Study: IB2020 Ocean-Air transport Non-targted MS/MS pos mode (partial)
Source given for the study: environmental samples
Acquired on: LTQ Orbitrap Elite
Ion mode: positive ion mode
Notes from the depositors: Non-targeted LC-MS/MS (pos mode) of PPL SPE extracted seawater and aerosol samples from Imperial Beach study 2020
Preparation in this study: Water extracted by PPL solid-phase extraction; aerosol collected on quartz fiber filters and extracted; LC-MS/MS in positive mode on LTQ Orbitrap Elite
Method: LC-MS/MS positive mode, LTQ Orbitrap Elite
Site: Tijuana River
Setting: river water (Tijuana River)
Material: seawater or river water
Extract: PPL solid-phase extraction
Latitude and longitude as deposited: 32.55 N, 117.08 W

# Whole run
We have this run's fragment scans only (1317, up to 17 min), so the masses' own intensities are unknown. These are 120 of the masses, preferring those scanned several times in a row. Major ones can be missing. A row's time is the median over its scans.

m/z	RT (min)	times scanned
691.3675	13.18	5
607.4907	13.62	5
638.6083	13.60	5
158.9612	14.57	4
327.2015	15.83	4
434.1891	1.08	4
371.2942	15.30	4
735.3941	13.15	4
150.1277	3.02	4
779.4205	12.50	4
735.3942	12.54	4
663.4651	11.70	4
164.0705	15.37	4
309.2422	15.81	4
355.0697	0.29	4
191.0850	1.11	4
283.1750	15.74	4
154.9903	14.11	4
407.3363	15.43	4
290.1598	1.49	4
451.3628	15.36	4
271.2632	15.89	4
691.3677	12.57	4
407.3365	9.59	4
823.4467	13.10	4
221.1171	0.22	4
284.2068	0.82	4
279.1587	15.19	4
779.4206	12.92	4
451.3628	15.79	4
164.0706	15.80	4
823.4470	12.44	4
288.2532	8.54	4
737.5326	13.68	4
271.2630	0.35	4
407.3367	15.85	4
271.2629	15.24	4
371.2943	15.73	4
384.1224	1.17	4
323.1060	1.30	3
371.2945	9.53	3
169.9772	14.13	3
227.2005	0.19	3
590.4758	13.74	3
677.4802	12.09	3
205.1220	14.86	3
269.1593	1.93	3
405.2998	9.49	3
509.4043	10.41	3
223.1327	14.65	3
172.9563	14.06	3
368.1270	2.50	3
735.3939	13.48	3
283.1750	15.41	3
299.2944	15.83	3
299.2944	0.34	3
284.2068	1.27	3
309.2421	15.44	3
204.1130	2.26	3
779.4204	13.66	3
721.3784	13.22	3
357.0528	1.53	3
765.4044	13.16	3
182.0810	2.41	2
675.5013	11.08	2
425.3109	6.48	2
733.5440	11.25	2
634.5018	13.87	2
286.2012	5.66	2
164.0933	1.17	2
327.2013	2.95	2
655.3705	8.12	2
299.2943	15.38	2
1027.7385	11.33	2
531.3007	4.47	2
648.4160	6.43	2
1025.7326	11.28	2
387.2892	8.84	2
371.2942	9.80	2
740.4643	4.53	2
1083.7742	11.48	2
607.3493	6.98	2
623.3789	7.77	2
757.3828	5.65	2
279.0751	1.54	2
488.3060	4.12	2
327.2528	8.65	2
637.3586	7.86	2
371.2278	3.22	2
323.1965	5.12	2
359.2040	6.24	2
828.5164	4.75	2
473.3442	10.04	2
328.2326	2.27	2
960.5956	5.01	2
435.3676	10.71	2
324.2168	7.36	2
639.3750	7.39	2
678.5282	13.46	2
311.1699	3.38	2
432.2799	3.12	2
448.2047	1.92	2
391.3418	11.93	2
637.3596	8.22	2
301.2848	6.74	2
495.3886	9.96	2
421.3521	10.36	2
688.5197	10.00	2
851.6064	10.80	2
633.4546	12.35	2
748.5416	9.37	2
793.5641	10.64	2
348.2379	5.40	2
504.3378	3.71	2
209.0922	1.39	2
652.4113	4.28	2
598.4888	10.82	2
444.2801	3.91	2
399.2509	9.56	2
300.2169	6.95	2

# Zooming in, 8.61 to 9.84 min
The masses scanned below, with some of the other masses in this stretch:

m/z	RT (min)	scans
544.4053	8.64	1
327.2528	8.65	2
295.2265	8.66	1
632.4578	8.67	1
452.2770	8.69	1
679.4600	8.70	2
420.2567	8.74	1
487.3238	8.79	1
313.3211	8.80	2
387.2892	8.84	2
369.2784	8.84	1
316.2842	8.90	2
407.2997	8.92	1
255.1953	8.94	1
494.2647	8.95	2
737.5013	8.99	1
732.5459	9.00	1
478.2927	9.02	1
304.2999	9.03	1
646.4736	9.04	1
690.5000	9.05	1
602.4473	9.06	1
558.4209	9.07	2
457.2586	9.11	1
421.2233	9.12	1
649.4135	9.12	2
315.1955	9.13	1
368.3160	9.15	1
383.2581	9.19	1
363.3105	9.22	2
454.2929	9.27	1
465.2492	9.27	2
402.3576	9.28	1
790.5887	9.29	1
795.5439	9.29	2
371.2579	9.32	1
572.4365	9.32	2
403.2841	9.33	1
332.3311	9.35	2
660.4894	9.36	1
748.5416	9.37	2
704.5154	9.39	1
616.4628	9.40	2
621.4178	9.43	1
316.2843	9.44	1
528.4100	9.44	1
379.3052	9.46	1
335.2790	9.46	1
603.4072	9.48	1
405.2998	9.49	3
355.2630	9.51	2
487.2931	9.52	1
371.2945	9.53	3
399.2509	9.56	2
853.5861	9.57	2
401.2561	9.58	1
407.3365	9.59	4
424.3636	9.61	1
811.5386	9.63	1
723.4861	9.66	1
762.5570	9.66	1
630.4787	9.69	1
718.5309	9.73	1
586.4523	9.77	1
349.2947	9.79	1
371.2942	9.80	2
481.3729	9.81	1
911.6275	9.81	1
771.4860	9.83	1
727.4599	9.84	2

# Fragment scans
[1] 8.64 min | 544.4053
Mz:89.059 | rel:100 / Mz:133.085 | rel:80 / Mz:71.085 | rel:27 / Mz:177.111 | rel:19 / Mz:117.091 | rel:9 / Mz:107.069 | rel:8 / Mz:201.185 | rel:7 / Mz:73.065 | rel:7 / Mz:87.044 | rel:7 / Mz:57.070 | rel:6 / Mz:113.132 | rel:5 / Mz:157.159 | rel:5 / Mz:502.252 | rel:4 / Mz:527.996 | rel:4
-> [M+NH4]+ of C26H54O10; best candidate, uncertain: CCCCCCCCOCCOCCOCCOCCOCCOCCOCCOCCOCCO. Estimated probability 0.57. Likely class: Organooxygen compounds.
Possible structures for C26H54O10 [M+NH4]+ (probability): CCCCCCCCOCCOCCOCCOCCOCCOCCOCCOCCOCCO: 0.57; CCCCC(CC)COCCOCCOCCOCCOCCOCCOCCOCCOCCO: 0.07; something else: 0.36
Peak assignments: 57.070 = C4H9+; 71.085 = C5H11+; 73.065 = C4H9O+; 87.044 = C4H7O2+; 89.059 = C4H9O2+; 107.069 = C4H11O3+; 113.132 = C8H17+; 117.091 = C6H13O2+; 133.085 = C6H13O3+; 157.159 = C10H21O+; 177.111 = C8H17O4+

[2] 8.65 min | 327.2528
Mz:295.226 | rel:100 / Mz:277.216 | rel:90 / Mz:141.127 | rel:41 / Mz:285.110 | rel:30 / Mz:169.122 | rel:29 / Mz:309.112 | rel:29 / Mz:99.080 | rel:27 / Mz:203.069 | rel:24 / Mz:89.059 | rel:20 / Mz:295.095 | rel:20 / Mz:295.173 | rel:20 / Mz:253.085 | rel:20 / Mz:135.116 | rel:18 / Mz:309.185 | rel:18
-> Likely formula C19H34O4 ([M+H]+, ion C19H35O4+). Estimated probability 0.97.
Possible structures for C19H34O4 [M+H]+ (probability): CCCCCC(=O)CCCC(=O)CCCCCCCC(=O)OC (in silico): 0.08; methyl 9,12-dioxooctadecanoate, CCCCCCC(=O)CCC(=O)CCCCCCCC(=O)OC: 0.05; something else: 0.87
Peak assignments: 99.080 = C6H11O+; 135.116 = C10H15+ (C9H20O4 lost); 141.127 = C9H17O+ (C10H18O3 lost); 169.122 = C10H17O2+ (C9H18O2 lost); 277.216 = C18H29O2+; 295.226 = C18H31O3+ (CH4O lost)

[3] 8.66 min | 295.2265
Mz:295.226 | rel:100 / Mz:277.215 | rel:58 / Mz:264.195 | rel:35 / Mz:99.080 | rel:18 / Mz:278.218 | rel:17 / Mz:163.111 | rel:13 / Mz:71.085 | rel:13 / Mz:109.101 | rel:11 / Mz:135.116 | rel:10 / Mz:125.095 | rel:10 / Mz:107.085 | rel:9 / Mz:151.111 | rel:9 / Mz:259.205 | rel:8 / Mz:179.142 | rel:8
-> Likely formula C18H30O3 ([M+H]+, ion C18H31O3+). Estimated probability 0.85.
Peak assignments: 71.085 = C5H11+; 99.080 = C6H11O+ (C12H20O2 lost); 107.085 = C8H11+ (C10H20O3 lost); 109.101 = C8H13+ (C10H18O3 lost); 125.095 = C8H13O+ (C10H18O2 lost); 135.116 = C10H15+ (C8H16O3 lost); 151.111 = C10H15O+ (C8H16O2 lost); 163.111 = C11H15O+ (C7H16O2 lost); 179.142 = C12H19O+ (C6H12O2 lost); 259.205 = C18H27O+ (2 H2O lost); 277.215 = C18H29O2+ (H2O lost); 295.226 = C18H31O3+ precursor

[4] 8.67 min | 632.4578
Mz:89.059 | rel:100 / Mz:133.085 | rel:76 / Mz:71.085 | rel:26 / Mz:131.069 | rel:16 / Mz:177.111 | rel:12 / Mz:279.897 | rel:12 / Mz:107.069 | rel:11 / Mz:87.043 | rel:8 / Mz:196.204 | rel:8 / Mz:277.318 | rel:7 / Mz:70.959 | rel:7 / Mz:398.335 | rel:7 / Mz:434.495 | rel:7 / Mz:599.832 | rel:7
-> Tentative composition C30H66NO12+. Estimated probability 0.81.
Peak assignments: 71.085 = C5H11+; 87.043 = C4H7O2+; 89.059 = C4H9O2+; 107.069 = C4H11O3+; 131.069 = C6H11O3+; 133.085 = C6H13O3+; 177.111 = C8H17O4+; 196.204 = C13H26N+

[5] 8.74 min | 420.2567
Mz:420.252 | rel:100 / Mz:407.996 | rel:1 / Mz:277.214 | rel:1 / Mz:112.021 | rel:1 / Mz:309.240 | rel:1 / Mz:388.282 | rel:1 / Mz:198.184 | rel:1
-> Tentative composition C24H38NO3S+. Estimated probability 0.66.
Peak assignments: 112.021 = C5H6NS+; 198.184 = C12H24NO+; 277.214 = C18H29O2+ (C6H9NOS lost); 388.282 = C24H38NO3+ (S lost); 420.252 = C24H38NO3S+ precursor

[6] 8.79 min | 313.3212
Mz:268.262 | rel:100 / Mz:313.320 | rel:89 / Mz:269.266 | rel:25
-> Likely N-[3-(dimethylamino)propyl]tetradecanamide, CCCCCCCCCCCCCC(=O)NCCCN(C)C or a close isomer (C19H40N2O, [M+H]+). Estimated probability 0.81.
Peak assignments: 268.262 = C17H34NO+ (C2H7N lost); 313.320 = C19H41N2O+ precursor

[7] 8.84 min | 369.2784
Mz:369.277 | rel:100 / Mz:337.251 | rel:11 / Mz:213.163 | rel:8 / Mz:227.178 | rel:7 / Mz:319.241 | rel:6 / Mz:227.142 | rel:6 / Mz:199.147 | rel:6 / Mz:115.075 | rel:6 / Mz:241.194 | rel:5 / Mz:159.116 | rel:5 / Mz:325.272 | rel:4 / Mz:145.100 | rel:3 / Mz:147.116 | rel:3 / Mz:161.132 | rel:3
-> Composition C25H37O2+; not identified further. Estimated probability 1.00. Likely class: Steroids and steroid derivatives.
Peak assignments: 115.075 = C6H11O2+; 145.100 = C11H13+; 147.116 = C11H15+; 159.116 = C12H15+; 161.132 = C12H17+; 199.147 = C15H19+ (C10H18O2 lost); 213.163 = C16H21+ (C9H16O2 lost); 227.142 = C16H19O+ (C9H18O lost); 227.178 = C17H23+ (C8H14O2 lost); 241.194 = C18H25+ (C7H12O2 lost); 319.241 = C24H31+; 337.251 = C24H33O+ (CH4O lost); 369.277 = C25H37O2+ precursor

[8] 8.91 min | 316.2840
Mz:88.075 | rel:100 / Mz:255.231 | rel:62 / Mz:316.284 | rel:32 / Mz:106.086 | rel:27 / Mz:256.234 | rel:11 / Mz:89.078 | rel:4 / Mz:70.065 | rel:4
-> Likely formula C18H37NO3 ([M+H]+, ion C18H38NO3+). Estimated probability 0.97. Likely class: Fatty Acyls.
Peak assignments: 70.065 = C4H8N+; 88.075 = C4H10NO+; 106.086 = C4H12NO2+; 255.231 = C16H31O2+ (C2H7NO lost); 316.284 = C18H38NO3+ precursor

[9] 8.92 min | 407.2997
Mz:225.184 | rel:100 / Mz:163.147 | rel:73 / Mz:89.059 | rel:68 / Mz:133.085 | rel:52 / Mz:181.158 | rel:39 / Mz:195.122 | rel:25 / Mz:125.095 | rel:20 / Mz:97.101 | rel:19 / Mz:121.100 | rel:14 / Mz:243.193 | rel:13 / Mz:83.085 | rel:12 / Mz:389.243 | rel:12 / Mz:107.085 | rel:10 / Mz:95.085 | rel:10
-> Low-mass fragments fit 163.147 C12H19+, 133.085 C6H13O3+, 125.095 C8H13O+, 121.100 C9H13+, 107.085 C8H11+, 97.101 C7H13+, 95.085 C7H11+, 89.059 C4H9O2+, 83.085 C6H11+. Formula candidates: C21H43O7+, score 0.47.

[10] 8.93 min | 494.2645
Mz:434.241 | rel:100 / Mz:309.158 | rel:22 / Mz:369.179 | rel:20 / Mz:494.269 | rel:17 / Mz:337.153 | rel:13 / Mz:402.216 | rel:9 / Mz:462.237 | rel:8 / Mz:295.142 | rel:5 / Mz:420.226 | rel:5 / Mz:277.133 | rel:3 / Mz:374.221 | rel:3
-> Likely formula C28H35N3O5 ([M+H]+, ion C28H36N3O5+). Estimated probability 0.91.
Peak assignments: 295.142 = C18H19N2O2+ (C10H17NO3 lost); 309.158 = C19H21N2O2+ (C9H15NO3 lost); 337.153 = C20H21N2O3+ (C8H15NO2 lost); 369.179 = C21H25N2O4+ (C7H11NO lost); 402.216 = C25H28N3O2+ (C3H8O3 lost); 420.226 = C25H30N3O3+ (C3H6O2 lost); 434.241 = C26H32N3O3+ (C2H4O2 lost); 462.237 = C27H32N3O4+ (CH4O lost)

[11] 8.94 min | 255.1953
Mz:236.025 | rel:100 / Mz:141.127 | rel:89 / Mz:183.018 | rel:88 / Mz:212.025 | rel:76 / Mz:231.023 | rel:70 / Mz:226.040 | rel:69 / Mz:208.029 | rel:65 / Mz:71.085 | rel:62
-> Composition C15H27O3+; not identified further. This scan alone may not settle the call.

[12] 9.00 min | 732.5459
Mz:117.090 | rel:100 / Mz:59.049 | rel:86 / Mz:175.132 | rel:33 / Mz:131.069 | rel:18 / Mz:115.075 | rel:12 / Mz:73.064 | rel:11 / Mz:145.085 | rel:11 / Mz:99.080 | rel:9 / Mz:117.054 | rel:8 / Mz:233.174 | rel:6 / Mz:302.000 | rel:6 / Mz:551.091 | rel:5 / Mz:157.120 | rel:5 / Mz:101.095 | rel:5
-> [M+NH4]+ of C36H74O13, probably PPG (12), CC(O)COC(C)COC(C)COC(C)COC(C)COC(C)COC(C)COC(C)COC(C)COC(C)COC(C)COC(C)CO. Estimated probability 0.90.
Possible structures for C36H74O13 [M+NH4]+ (probability): PPG (12), CC(O)COC(C)COC(C)COC(C)COC(C)COC(C)COC(C)COC(C)COC(C)COC(C)COC(C)COC(C)CO: 0.90; something else: 0.10
Peak assignments: 59.049 = C3H7O+; 73.064 = C4H9O+; 99.080 = C6H11O+; 101.095 = C6H13O+; 115.075 = C6H11O2+; 117.054 = C5H9O3+; 117.090 = C6H13O2+; 131.069 = C6H11O3+; 145.085 = C7H13O3+; 175.132 = C9H19O3+; 233.174 = C12H25O4+

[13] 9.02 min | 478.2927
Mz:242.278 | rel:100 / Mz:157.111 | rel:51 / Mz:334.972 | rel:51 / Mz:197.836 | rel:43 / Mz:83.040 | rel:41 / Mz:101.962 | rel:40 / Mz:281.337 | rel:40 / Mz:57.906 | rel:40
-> Tentative composition C23H45NO7P+. This scan alone may not settle the call.

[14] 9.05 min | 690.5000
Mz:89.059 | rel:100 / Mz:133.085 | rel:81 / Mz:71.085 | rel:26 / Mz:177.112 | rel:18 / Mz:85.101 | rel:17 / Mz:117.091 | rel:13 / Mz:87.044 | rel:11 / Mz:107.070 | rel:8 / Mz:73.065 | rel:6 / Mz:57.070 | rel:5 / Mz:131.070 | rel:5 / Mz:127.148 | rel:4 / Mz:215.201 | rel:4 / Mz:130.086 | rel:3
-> [M+NH4]+ of C33H68O13; best candidate, uncertain: CCCCCCCCCOCCOCCOCCOCCOCCOCCOCCOCCOCCOCCOCCOCCO. Estimated probability 0.52. Likely class: Organooxygen compounds.
Possible structures for C33H68O13 [M+NH4]+ (probability): CCCCCCCCCOCCOCCOCCOCCOCCOCCOCCOCCOCCOCCOCCOCCO: 0.52; something else: 0.48
Peak assignments: 57.070 = C4H9+; 71.085 = C5H11+; 73.065 = C4H9O+; 85.101 = C6H13+; 87.044 = C4H7O2+; 89.059 = C4H9O2+; 107.070 = C4H11O3+; 117.091 = C6H13O2+; 127.148 = C9H19+; 131.070 = C6H11O3+; 133.085 = C6H13O3+; 177.112 = C8H17O4+

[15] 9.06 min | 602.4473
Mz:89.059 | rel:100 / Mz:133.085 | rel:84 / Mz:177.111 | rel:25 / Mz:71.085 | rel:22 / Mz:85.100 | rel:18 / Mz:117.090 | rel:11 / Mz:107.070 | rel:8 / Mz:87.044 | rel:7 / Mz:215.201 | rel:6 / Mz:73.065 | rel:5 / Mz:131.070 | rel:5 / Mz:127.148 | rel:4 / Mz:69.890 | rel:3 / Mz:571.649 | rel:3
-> [M+NH4]+ of C29H60O11; best candidate, uncertain: CCCCCCCCCOCCOCCOCCOCCOCCOCCOCCOCCOCCOCCO. Estimated probability 0.59. Likely class: Organooxygen compounds.
Possible structures for C29H60O11 [M+NH4]+ (probability): CCCCCCCCCOCCOCCOCCOCCOCCOCCOCCOCCOCCOCCO: 0.59; something else: 0.41
Peak assignments: 71.085 = C5H11+; 73.065 = C4H9O+; 85.100 = C6H13+; 87.044 = C4H7O2+; 89.059 = C4H9O2+; 107.070 = C4H11O3+; 117.090 = C6H13O2+; 127.148 = C9H19+; 131.070 = C6H11O3+; 133.085 = C6H13O3+; 177.111 = C8H17O4+

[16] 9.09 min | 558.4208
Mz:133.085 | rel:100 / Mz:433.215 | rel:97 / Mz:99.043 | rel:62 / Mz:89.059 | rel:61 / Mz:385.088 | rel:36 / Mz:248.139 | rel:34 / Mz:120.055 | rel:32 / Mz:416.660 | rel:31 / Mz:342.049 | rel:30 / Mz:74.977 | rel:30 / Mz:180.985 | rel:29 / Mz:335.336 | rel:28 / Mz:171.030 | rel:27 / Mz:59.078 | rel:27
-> Composition C27H60NO10+; not identified further. This scan alone may not settle the call.

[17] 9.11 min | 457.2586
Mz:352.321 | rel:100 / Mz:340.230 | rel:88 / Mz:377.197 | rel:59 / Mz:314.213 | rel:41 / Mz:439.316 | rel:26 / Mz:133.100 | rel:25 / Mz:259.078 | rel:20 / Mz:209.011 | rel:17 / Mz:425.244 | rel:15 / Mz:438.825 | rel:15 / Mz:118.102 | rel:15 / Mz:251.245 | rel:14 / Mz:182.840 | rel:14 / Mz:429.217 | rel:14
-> Low-mass fragments fit 133.100 C10H13+.

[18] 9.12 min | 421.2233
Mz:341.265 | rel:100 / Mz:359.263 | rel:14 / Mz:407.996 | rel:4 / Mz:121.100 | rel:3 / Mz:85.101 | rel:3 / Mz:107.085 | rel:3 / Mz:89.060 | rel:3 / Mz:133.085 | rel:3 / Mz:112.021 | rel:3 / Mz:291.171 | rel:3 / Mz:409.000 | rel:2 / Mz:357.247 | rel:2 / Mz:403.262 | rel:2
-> Likely formula C18H38O7S ([M+Na]+, ion C18H38NaO7S+). Estimated probability 0.87. Likely class: Organic sulfuric acids and derivatives. This scan alone may not settle the call.
Possible structures for C18H38O7S [M+Na]+ (probability): 2-[2-(2-dodecoxyethoxy)ethoxy]ethyl hydrogen sulfate, CCCCCCCCCCCCOCCOCCOCCOS(=O)(=O)O: 0.39; something else: 0.61
Peak assignments: 341.265 = C18H38NaO4+ (SO3 lost)

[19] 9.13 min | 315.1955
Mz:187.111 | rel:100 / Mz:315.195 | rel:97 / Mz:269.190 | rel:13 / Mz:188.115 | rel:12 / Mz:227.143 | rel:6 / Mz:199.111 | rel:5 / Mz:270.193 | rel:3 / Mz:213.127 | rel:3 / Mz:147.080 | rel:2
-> [M+H]+ of C20H26O3; best candidate, uncertain: CC(C)c1ccc2c(c1)C(=O)CC1C(C)(C(=O)O)CCCC21C. Estimated probability 0.68. Likely class: Prenol lipids.
Possible structures for C20H26O3 [M+H]+ (probability): CC(C)c1ccc2c(c1)C(=O)CC1C(C)(C(=O)O)CCCC21C: 0.68; CC(C)c1ccc2c(c1)C(=O)CC1C(C)(C)CCCC21C(=O)O: 0.06; CC(C)c1ccc2c(c1)C(=O)CC1C(C)(OC=O)CCCC21C: 0.05; CC(C)c1ccc2c(c1)CC(=O)C1C(C)(C(=O)O)CCCC21C: 0.04; CC(C)c1ccc2c(c1)C(=O)CC1(C)C(C(=O)O)CCCC21C: 0.04; something else: 0.13
Peak assignments: 187.111 = C13H15O+ (C7H12O2 lost); 199.111 = C14H15O+ (C6H12O2 lost); 227.143 = C16H19O+ (C4H8O2 lost); 269.190 = C19H25O+ (CH2O2 lost); 315.195 = C20H27O3+ precursor

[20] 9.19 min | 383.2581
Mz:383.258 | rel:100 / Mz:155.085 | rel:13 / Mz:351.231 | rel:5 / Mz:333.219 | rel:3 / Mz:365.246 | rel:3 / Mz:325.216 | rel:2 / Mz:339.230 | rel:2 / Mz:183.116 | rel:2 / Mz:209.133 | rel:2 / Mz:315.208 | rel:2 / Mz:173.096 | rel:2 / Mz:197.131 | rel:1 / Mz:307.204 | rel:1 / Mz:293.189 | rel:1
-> Composition C25H35O3+; not identified further. Estimated probability 0.99. Likely class: Steroids and steroid derivatives.
Peak assignments: 155.085 = C12H11+; 173.096 = C12H13O+; 183.116 = C14H15+; 197.131 = C15H17+ (C10H18O3 lost); 293.189 = C21H25O+ (C4H10O2 lost); 307.204 = C22H27O+ (C3H8O2 lost); 315.208 = C24H27+; 333.219 = C24H29O+; 339.230 = C23H31O2+ (C2H4O lost); 351.231 = C24H31O2+ (CH4O lost); 365.246 = C25H33O2+ (H2O lost); 383.258 = C25H35O3+ precursor

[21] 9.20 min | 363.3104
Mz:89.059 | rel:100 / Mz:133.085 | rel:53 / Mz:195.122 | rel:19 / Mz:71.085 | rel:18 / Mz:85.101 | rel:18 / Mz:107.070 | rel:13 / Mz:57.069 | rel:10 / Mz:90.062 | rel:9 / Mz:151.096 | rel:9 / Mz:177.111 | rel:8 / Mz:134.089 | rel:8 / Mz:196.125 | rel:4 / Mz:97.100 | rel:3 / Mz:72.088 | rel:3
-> Tentatively 3,6,9,12-Tetraoxatetracosan-1-ol, CCCCCCCCCCCCOCCOCCOCCOCCO or a related isomer (C20H42O5, [M+H]+). Estimated probability 0.55. Likely class: Organooxygen compounds.
Peak assignments: 57.069 = C4H9+; 71.085 = C5H11+; 85.101 = C6H13+; 107.070 = C4H11O3+; 151.096 = C6H15O4+; 195.122 = C8H19O5+ (C12H24 lost)

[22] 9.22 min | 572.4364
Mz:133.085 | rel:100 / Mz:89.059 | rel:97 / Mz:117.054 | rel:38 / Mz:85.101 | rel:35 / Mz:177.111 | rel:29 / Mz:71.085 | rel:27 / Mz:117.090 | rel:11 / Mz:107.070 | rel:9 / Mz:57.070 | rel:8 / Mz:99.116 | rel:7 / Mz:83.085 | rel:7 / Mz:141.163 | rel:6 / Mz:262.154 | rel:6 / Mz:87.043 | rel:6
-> Tentatively CCCCCCCCCCOCCOCCOCCOCCOCCOCCOCCOCCOCCO or a related isomer (C28H58O10, [M+NH4]+). Estimated probability 0.51. Likely class: Organooxygen compounds.
Peak assignments: 57.070 = C4H9+; 71.085 = C5H11+; 83.085 = C6H11+; 85.101 = C6H13+; 87.043 = C4H7O2+; 89.059 = C4H9O2+; 99.116 = C7H15+; 107.070 = C4H11O3+; 117.054 = C5H9O3+; 117.090 = C6H13O2+; 133.085 = C6H13O3+; 141.163 = C10H21+; 177.111 = C8H17O4+

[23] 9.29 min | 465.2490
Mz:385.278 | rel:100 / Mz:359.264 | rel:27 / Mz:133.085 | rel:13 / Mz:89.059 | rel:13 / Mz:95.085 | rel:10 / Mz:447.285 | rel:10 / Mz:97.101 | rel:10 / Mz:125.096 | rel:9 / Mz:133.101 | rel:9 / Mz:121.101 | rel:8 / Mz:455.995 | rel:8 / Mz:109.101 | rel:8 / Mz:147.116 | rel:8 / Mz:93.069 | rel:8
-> Low-mass fragments fit 147.116 C11H15+, 133.101 C10H13+, 133.085 C6H13O3+, 125.096 C8H13O+, 121.101 C9H13+, 109.101 C8H13+, 97.101 C7H13+, 95.085 C7H11+, 93.069 C7H9+, 89.059 C4H9O2+.

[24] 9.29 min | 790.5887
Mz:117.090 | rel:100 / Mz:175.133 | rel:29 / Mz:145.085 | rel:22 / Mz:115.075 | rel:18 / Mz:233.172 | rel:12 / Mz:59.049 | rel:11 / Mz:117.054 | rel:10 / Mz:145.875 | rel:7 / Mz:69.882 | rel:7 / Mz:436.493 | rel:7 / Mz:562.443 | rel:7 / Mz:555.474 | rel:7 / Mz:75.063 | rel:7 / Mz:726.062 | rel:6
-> [M+NH4]+ of C39H80O14, probably CC(O)COC(C)COC(C)COC(C)COC(C)COC(C)COC(C)COC(C)COC(C)COC(C)COC(C)COC(C)COC(C)CO. Estimated probability 0.70. Likely class: Organooxygen compounds.
Possible structures for C39H80O14 [M+NH4]+ (probability): CC(O)COC(C)COC(C)COC(C)COC(C)COC(C)COC(C)COC(C)COC(C)COC(C)COC(C)COC(C)COC(C)CO: 0.70; something else: 0.30
Peak assignments: 59.049 = C3H7O+; 115.075 = C6H11O2+; 117.054 = C5H9O3+; 117.090 = C6H13O2+; 145.085 = C7H13O3+; 175.133 = C9H19O3+

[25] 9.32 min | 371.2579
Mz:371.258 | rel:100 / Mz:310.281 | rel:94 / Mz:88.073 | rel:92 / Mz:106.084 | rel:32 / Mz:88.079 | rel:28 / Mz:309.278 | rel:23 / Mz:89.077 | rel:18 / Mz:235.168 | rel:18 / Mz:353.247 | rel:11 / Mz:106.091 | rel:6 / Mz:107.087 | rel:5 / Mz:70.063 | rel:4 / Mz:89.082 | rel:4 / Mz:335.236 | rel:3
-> Composition C24H35O3+; not identified further. This scan alone may not settle the call. Some main peaks are unassigned, so the spectrum may be mixed.

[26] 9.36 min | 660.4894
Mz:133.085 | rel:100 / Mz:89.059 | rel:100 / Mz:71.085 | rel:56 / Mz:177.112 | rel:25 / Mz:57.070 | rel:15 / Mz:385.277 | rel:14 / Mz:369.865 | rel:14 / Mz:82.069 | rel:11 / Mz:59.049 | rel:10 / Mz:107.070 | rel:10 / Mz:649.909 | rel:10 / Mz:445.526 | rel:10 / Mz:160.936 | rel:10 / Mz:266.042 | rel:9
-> Tentatively CCCCCCCCCCOCCOCCOCCOCCOCCOCCOCCOCCOCCOCCOCCO or a related isomer (C32H66O12, [M+NH4]+). Estimated probability 0.55. Likely class: Organooxygen compounds.
Peak assignments: 57.070 = C4H9+; 59.049 = C3H7O+; 71.085 = C5H11+; 89.059 = C4H9O2+; 107.070 = C4H11O3+; 133.085 = C6H13O3+; 177.112 = C8H17O4+

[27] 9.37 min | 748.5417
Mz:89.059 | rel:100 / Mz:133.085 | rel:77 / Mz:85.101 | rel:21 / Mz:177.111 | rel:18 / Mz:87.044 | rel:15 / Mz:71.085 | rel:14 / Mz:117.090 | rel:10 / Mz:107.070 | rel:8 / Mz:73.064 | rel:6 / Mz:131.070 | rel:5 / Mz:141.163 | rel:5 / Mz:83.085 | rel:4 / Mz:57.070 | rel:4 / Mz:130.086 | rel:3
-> Tentatively CCCCCCCCCCOCCOCCOCCOCCOCCOCCOCCOCCOCCOCCOCCOCCOCCO or a related isomer (C36H74O14, [M+NH4]+). Estimated probability 0.60. Likely class: Organooxygen compounds.
Peak assignments: 71.085 = C5H11+; 73.064 = C4H9O+; 83.085 = C6H11+; 85.101 = C6H13+; 87.044 = C4H7O2+; 89.059 = C4H9O2+; 107.070 = C4H11O3+; 117.090 = C6H13O2+; 131.070 = C6H11O3+; 133.085 = C6H13O3+; 141.163 = C10H21+; 177.111 = C8H17O4+

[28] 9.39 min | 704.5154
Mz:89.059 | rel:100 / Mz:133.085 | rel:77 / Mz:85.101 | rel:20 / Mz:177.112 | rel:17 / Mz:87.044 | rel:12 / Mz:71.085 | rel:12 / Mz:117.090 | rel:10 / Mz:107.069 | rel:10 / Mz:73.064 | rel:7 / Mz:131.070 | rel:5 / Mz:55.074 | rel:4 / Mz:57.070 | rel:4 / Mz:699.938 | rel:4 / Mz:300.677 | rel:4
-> Tentatively CCCCCCCCCCOCCOCCOCCOCCOCCOCCOCCOCCOCCOCCOCCOCCO or a related isomer (C34H70O13, [M+NH4]+). Estimated probability 0.56. Likely class: Organooxygen compounds.
Peak assignments: 71.085 = C5H11+; 73.064 = C4H9O+; 85.101 = C6H13+; 87.044 = C4H7O2+; 89.059 = C4H9O2+; 107.069 = C4H11O3+; 117.090 = C6H13O2+; 131.070 = C6H11O3+; 133.085 = C6H13O3+; 177.112 = C8H17O4+

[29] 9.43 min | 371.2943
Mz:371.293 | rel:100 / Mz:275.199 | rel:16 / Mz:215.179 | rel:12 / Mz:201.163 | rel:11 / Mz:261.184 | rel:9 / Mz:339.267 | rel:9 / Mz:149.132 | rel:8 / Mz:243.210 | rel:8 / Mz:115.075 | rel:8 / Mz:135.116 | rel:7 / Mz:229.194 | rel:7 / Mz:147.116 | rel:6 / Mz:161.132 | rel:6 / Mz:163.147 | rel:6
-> Likely Methyl Deoxycholate, COC(=O)CCC(C)C1CCC2C3CCC4CC(O)CCC4(C)C3CC(O)C12C or a close isomer (C25H42O4, [M+H-2H2O]+). Estimated probability 0.71.
Possible structures for C25H42O4 [M+H-2H2O]+ (probability): Methyl Deoxycholate, COC(=O)CCC(C)C1CCC2C3CCC4CC(O)CCC4(C)C3CC(O)C12C: 0.12; COC(=O)CCC(C)C1CCC2C3C(O)CC4CC(O)CCC4(C)C3CCC12C: 0.04; something else: 0.84
Peak assignments: 115.075 = C6H11O2+; 135.116 = C10H15+; 147.116 = C11H15+; 149.132 = C11H17+; 161.132 = C12H17+; 163.147 = C12H19+; 201.163 = C15H21+ (C10H18O2 lost); 215.179 = C16H23+ (C9H16O2 lost); 229.194 = C17H25+ (C8H14O2 lost); 243.210 = C18H27+ (C7H12O2 lost); 261.184 = C17H25O2+ (C8H14 lost); 275.199 = C18H27O2+ (C7H12 lost); 339.267 = C24H35O+ (CH4O lost); 371.293 = C25H39O2+ precursor

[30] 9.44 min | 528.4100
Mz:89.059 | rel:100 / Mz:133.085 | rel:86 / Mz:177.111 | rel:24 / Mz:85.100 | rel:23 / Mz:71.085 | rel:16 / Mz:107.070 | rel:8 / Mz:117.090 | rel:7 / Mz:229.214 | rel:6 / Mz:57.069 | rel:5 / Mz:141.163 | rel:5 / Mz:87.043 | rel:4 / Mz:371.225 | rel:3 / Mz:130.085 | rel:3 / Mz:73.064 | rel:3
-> Likely CCCCCCCCCCOCCOCCOCCOCCOCCOCCOCCOCCO or a close isomer (C26H54O9, [M+NH4]+). Estimated probability 0.71. Likely class: Organooxygen compounds.
Peak assignments: 57.069 = C4H9+; 71.085 = C5H11+; 85.100 = C6H13+; 87.043 = C4H7O2+; 89.059 = C4H9O2+; 107.070 = C4H11O3+; 117.090 = C6H13O2+; 133.085 = C6H13O3+; 141.163 = C10H21+; 177.111 = C8H17O4+; 229.214 = C14H29O2+

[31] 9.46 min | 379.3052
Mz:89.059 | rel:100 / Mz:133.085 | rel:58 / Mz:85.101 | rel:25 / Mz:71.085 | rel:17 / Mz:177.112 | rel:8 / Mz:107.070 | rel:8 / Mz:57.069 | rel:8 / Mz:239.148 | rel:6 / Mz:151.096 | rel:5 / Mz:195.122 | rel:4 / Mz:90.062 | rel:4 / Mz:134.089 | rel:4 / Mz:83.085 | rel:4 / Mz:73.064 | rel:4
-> Tentatively 2-[2-[2-[2-(2-decoxyethoxy)ethoxy]ethoxy]ethoxy]ethanol, CCCCCCCCCCOCCOCCOCCOCCOCCO or a related isomer (C20H42O6, [M+H]+). Estimated probability 0.63.
Peak assignments: 57.069 = C4H9+; 71.085 = C5H11+; 85.101 = C6H13+; 89.059 = C4H9O2+; 107.070 = C4H11O3+; 133.085 = C6H13O3+; 151.096 = C6H15O4+; 177.112 = C8H17O4+; 195.122 = C8H19O5+ (C12H24O lost); 239.148 = C10H23O6+ (C10H20 lost)

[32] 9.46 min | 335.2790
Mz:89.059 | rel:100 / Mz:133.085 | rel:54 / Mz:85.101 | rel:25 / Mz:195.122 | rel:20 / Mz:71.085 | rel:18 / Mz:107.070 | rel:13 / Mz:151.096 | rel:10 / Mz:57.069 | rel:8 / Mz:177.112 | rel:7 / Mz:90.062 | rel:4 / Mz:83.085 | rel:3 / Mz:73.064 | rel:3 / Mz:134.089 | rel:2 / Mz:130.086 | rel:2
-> Tentatively 2-[2-[2-(2-decoxyethoxy)ethoxy]ethoxy]ethanol, CCCCCCCCCCOCCOCCOCCOCCO or a related isomer (C18H38O5, [M+H]+). Estimated probability 0.54. Likely class: Organooxygen compounds.
Peak assignments: 57.069 = C4H9+; 71.085 = C5H11+; 85.101 = C6H13+; 107.070 = C4H11O3+; 151.096 = C6H15O4+ (C12H24O lost); 195.122 = C8H19O5+ (C10H20 lost)

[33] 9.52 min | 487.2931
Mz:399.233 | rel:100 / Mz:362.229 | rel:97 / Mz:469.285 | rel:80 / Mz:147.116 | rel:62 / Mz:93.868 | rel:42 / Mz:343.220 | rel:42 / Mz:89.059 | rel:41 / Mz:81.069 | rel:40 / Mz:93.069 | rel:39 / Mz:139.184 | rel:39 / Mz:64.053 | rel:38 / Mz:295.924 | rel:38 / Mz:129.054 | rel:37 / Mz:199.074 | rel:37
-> Tentative composition C29H40N2NaO3+.

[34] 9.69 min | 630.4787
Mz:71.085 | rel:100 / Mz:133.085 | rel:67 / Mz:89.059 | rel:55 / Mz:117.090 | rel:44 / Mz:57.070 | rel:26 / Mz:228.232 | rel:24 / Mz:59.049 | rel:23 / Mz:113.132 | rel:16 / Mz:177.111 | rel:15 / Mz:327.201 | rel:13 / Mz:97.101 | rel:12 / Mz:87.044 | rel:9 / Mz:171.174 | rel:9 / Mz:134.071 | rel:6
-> Composition C31H68NO11+; not identified further. Estimated probability 0.97. Likely class: Organooxygen compounds.
Peak assignments: 57.070 = C4H9+; 59.049 = C3H7O+; 71.085 = C5H11+; 87.044 = C4H7O2+; 89.059 = C4H9O2+; 97.101 = C7H13+; 113.132 = C8H17+; 117.090 = C6H13O2+; 133.085 = C6H13O3+; 171.174 = C11H23O+; 177.111 = C8H17O4+; 228.232 = C14H30NO+; 327.201 = C14H31O8+

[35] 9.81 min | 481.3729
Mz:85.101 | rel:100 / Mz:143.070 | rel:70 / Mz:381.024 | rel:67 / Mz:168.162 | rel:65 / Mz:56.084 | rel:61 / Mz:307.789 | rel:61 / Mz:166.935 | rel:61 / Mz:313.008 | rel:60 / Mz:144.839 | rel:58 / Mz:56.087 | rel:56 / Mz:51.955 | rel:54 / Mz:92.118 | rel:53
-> Tentative composition C25H53O8+. Another ion of the same compound would help confirm this.

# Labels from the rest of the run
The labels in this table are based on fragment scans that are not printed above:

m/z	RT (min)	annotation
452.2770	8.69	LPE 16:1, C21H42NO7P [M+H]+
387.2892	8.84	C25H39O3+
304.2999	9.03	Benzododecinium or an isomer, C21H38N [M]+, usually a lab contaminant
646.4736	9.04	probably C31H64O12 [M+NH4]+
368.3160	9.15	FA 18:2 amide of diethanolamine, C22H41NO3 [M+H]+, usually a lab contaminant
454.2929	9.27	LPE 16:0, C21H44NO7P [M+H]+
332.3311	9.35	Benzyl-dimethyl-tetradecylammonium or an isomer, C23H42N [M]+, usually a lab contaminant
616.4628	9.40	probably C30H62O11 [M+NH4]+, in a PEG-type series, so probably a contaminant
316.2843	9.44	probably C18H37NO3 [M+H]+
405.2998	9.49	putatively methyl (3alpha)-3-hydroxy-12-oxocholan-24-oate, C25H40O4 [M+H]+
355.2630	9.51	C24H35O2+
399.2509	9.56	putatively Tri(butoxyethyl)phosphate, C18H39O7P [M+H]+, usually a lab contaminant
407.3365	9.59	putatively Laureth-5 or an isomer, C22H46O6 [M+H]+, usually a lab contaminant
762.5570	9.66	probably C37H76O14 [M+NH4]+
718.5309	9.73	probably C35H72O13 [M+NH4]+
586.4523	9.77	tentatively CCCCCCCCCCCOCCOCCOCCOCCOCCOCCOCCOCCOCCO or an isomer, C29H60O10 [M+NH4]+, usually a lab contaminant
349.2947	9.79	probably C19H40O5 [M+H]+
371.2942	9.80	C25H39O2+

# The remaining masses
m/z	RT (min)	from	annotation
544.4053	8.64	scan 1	tentatively CCCCCCCCOCCOCCOCCOCCOCCOCCOCCOCCOCCO, C26H54O10 [M+NH4]+, usually a lab contaminant
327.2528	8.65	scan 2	probably C19H34O4 [M+H]+
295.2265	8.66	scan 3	probably C18H30O3 [M+H]+
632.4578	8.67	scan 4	tentatively C30H66NO12+
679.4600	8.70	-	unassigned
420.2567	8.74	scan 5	tentatively C24H38NO3S+
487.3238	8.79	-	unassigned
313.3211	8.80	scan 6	likely N-[3-(dimethylamino)propyl]tetradecanamide or an isomer, C19H40N2O [M+H]+, usually a lab contaminant
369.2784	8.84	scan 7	C25H37O2+
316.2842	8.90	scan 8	probably C18H37NO3 [M+H]+
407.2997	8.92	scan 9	unassigned
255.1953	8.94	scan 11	probably C15H27O3+
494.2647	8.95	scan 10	probably C28H35N3O5 [M+H]+
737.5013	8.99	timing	probably [M+Na]+ of the molecule that gives 732.5459 (likely PPG (12)), usually a lab contaminant
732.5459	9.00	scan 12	likely PPG (12), C36H74O13 [M+NH4]+, usually a lab contaminant
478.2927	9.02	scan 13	tentatively C23H45NO7P+
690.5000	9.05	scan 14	tentatively CCCCCCCCCOCCOCCOCCOCCOCCOCCOCCOCCOCCOCCOCCOCCO, C33H68O13 [M+NH4]+, usually a lab contaminant
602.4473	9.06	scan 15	tentatively CCCCCCCCCOCCOCCOCCOCCOCCOCCOCCOCCOCCOCCO, C29H60O11 [M+NH4]+, usually a lab contaminant
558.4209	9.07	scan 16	probably C27H60NO10+
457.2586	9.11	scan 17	unassigned
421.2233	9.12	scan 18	probably C18H38O7S [M+Na]+
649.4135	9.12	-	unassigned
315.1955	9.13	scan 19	tentatively CC(C)c1ccc2c(c1)C(=O)CC1C(C)(C(=O)O)CCCC21C, C20H26O3 [M+H]+
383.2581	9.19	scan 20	C25H35O3+
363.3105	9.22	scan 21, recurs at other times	tentatively 3,6,9,12-Tetraoxatetracosan-1-ol or an isomer, C20H42O5 [M+H]+, usually a lab contaminant (perhaps background, or a peak's tail)
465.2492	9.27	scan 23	unassigned
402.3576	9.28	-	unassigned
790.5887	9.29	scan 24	likely CC(O)COC(C)COC(C)COC(C)COC(C)COC(C)COC(C)COC(C)COC(C)COC(C)COC(C)COC(C)COC(C)CO, C39H80O14 [M+NH4]+, usually a lab contaminant
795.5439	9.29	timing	probably [M+Na]+ of the molecule that gives 790.5887 (C39H80O14), usually a lab contaminant
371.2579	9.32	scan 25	probably C24H35O3+ (the spectrum may be mixed)
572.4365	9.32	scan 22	tentatively CCCCCCCCCCOCCOCCOCCOCCOCCOCCOCCOCCOCCO or an isomer, C28H58O10 [M+NH4]+, usually a lab contaminant
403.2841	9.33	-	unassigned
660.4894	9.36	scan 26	tentatively CCCCCCCCCCOCCOCCOCCOCCOCCOCCOCCOCCOCCOCCOCCO or an isomer, C32H66O12 [M+NH4]+, usually a lab contaminant
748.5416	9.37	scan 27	tentatively CCCCCCCCCCOCCOCCOCCOCCOCCOCCOCCOCCOCCOCCOCCOCCOCCO or an isomer, C36H74O14 [M+NH4]+, usually a lab contaminant
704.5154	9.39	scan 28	tentatively CCCCCCCCCCOCCOCCOCCOCCOCCOCCOCCOCCOCCOCCOCCOCCO or an isomer, C34H70O13 [M+NH4]+, usually a lab contaminant
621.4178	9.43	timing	probably [M+Na]+ of the molecule that gives 616.4628 (C30H62O11), in a PEG-type series, so probably a contaminant
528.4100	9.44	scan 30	likely CCCCCCCCCCOCCOCCOCCOCCOCCOCCOCCOCCO or an isomer, C26H54O9 [M+NH4]+, usually a lab contaminant
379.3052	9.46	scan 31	tentatively 2-[2-[2-[2-(2-decoxyethoxy)ethoxy]ethoxy]ethoxy]ethanol or an isomer, C20H42O6 [M+H]+, usually a lab contaminant
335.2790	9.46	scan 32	tentatively 2-[2-[2-(2-decoxyethoxy)ethoxy]ethoxy]ethanol or an isomer, C18H38O5 [M+H]+, usually a lab contaminant
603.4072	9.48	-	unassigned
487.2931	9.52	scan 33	tentatively C29H40N2NaO3+
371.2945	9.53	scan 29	likely Methyl Deoxycholate or an isomer, C25H42O4 [M+H-2H2O]+
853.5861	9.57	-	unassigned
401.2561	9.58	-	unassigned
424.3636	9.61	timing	probably [M+NH4]+ of the molecule that gives 407.3365 (putatively Laureth-5 or an isomer), usually a lab contaminant
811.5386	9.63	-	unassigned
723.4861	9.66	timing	probably [M+Na]+ of the molecule that gives 718.5309 (C35H72O13)
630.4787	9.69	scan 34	C31H68NO11+
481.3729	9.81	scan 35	tentatively C25H53O8+
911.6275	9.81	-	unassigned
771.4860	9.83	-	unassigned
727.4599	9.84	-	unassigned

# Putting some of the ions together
- At 9.00 min, 2 masses probably come from one molecule, likely PPG (12) (C36H74O13), usually a lab contaminant: 732.5459 [M+NH4]+ and 737.5013 [M+Na]+.
- At 9.29 min, 2 masses probably come from one molecule, likely CC(O)COC(C)COC(C)COC(C)COC(C)COC(C)COC(C)COC(C)COC(C)COC(C)COC(C)COC(C)COC(C)CO (C39H80O14), usually a lab contaminant: 790.5887 [M+NH4]+ and 795.5439 [M+Na]+.
- At 9.40 min, 2 masses probably come from one molecule, C30H62O11, in a PEG-type series, so probably a contaminant: 616.4628 [M+NH4]+ and 621.4178 [M+Na]+.
- At 9.59 min, 2 masses probably come from one molecule, putatively Laureth-5 or an isomer (C22H46O6), usually a lab contaminant: 407.3365 [M+H]+ and 424.3636 [M+NH4]+.
- At 9.73 min, 2 masses probably come from one molecule, C35H72O13: 718.5309 [M+NH4]+ and 723.4861 [M+Na]+.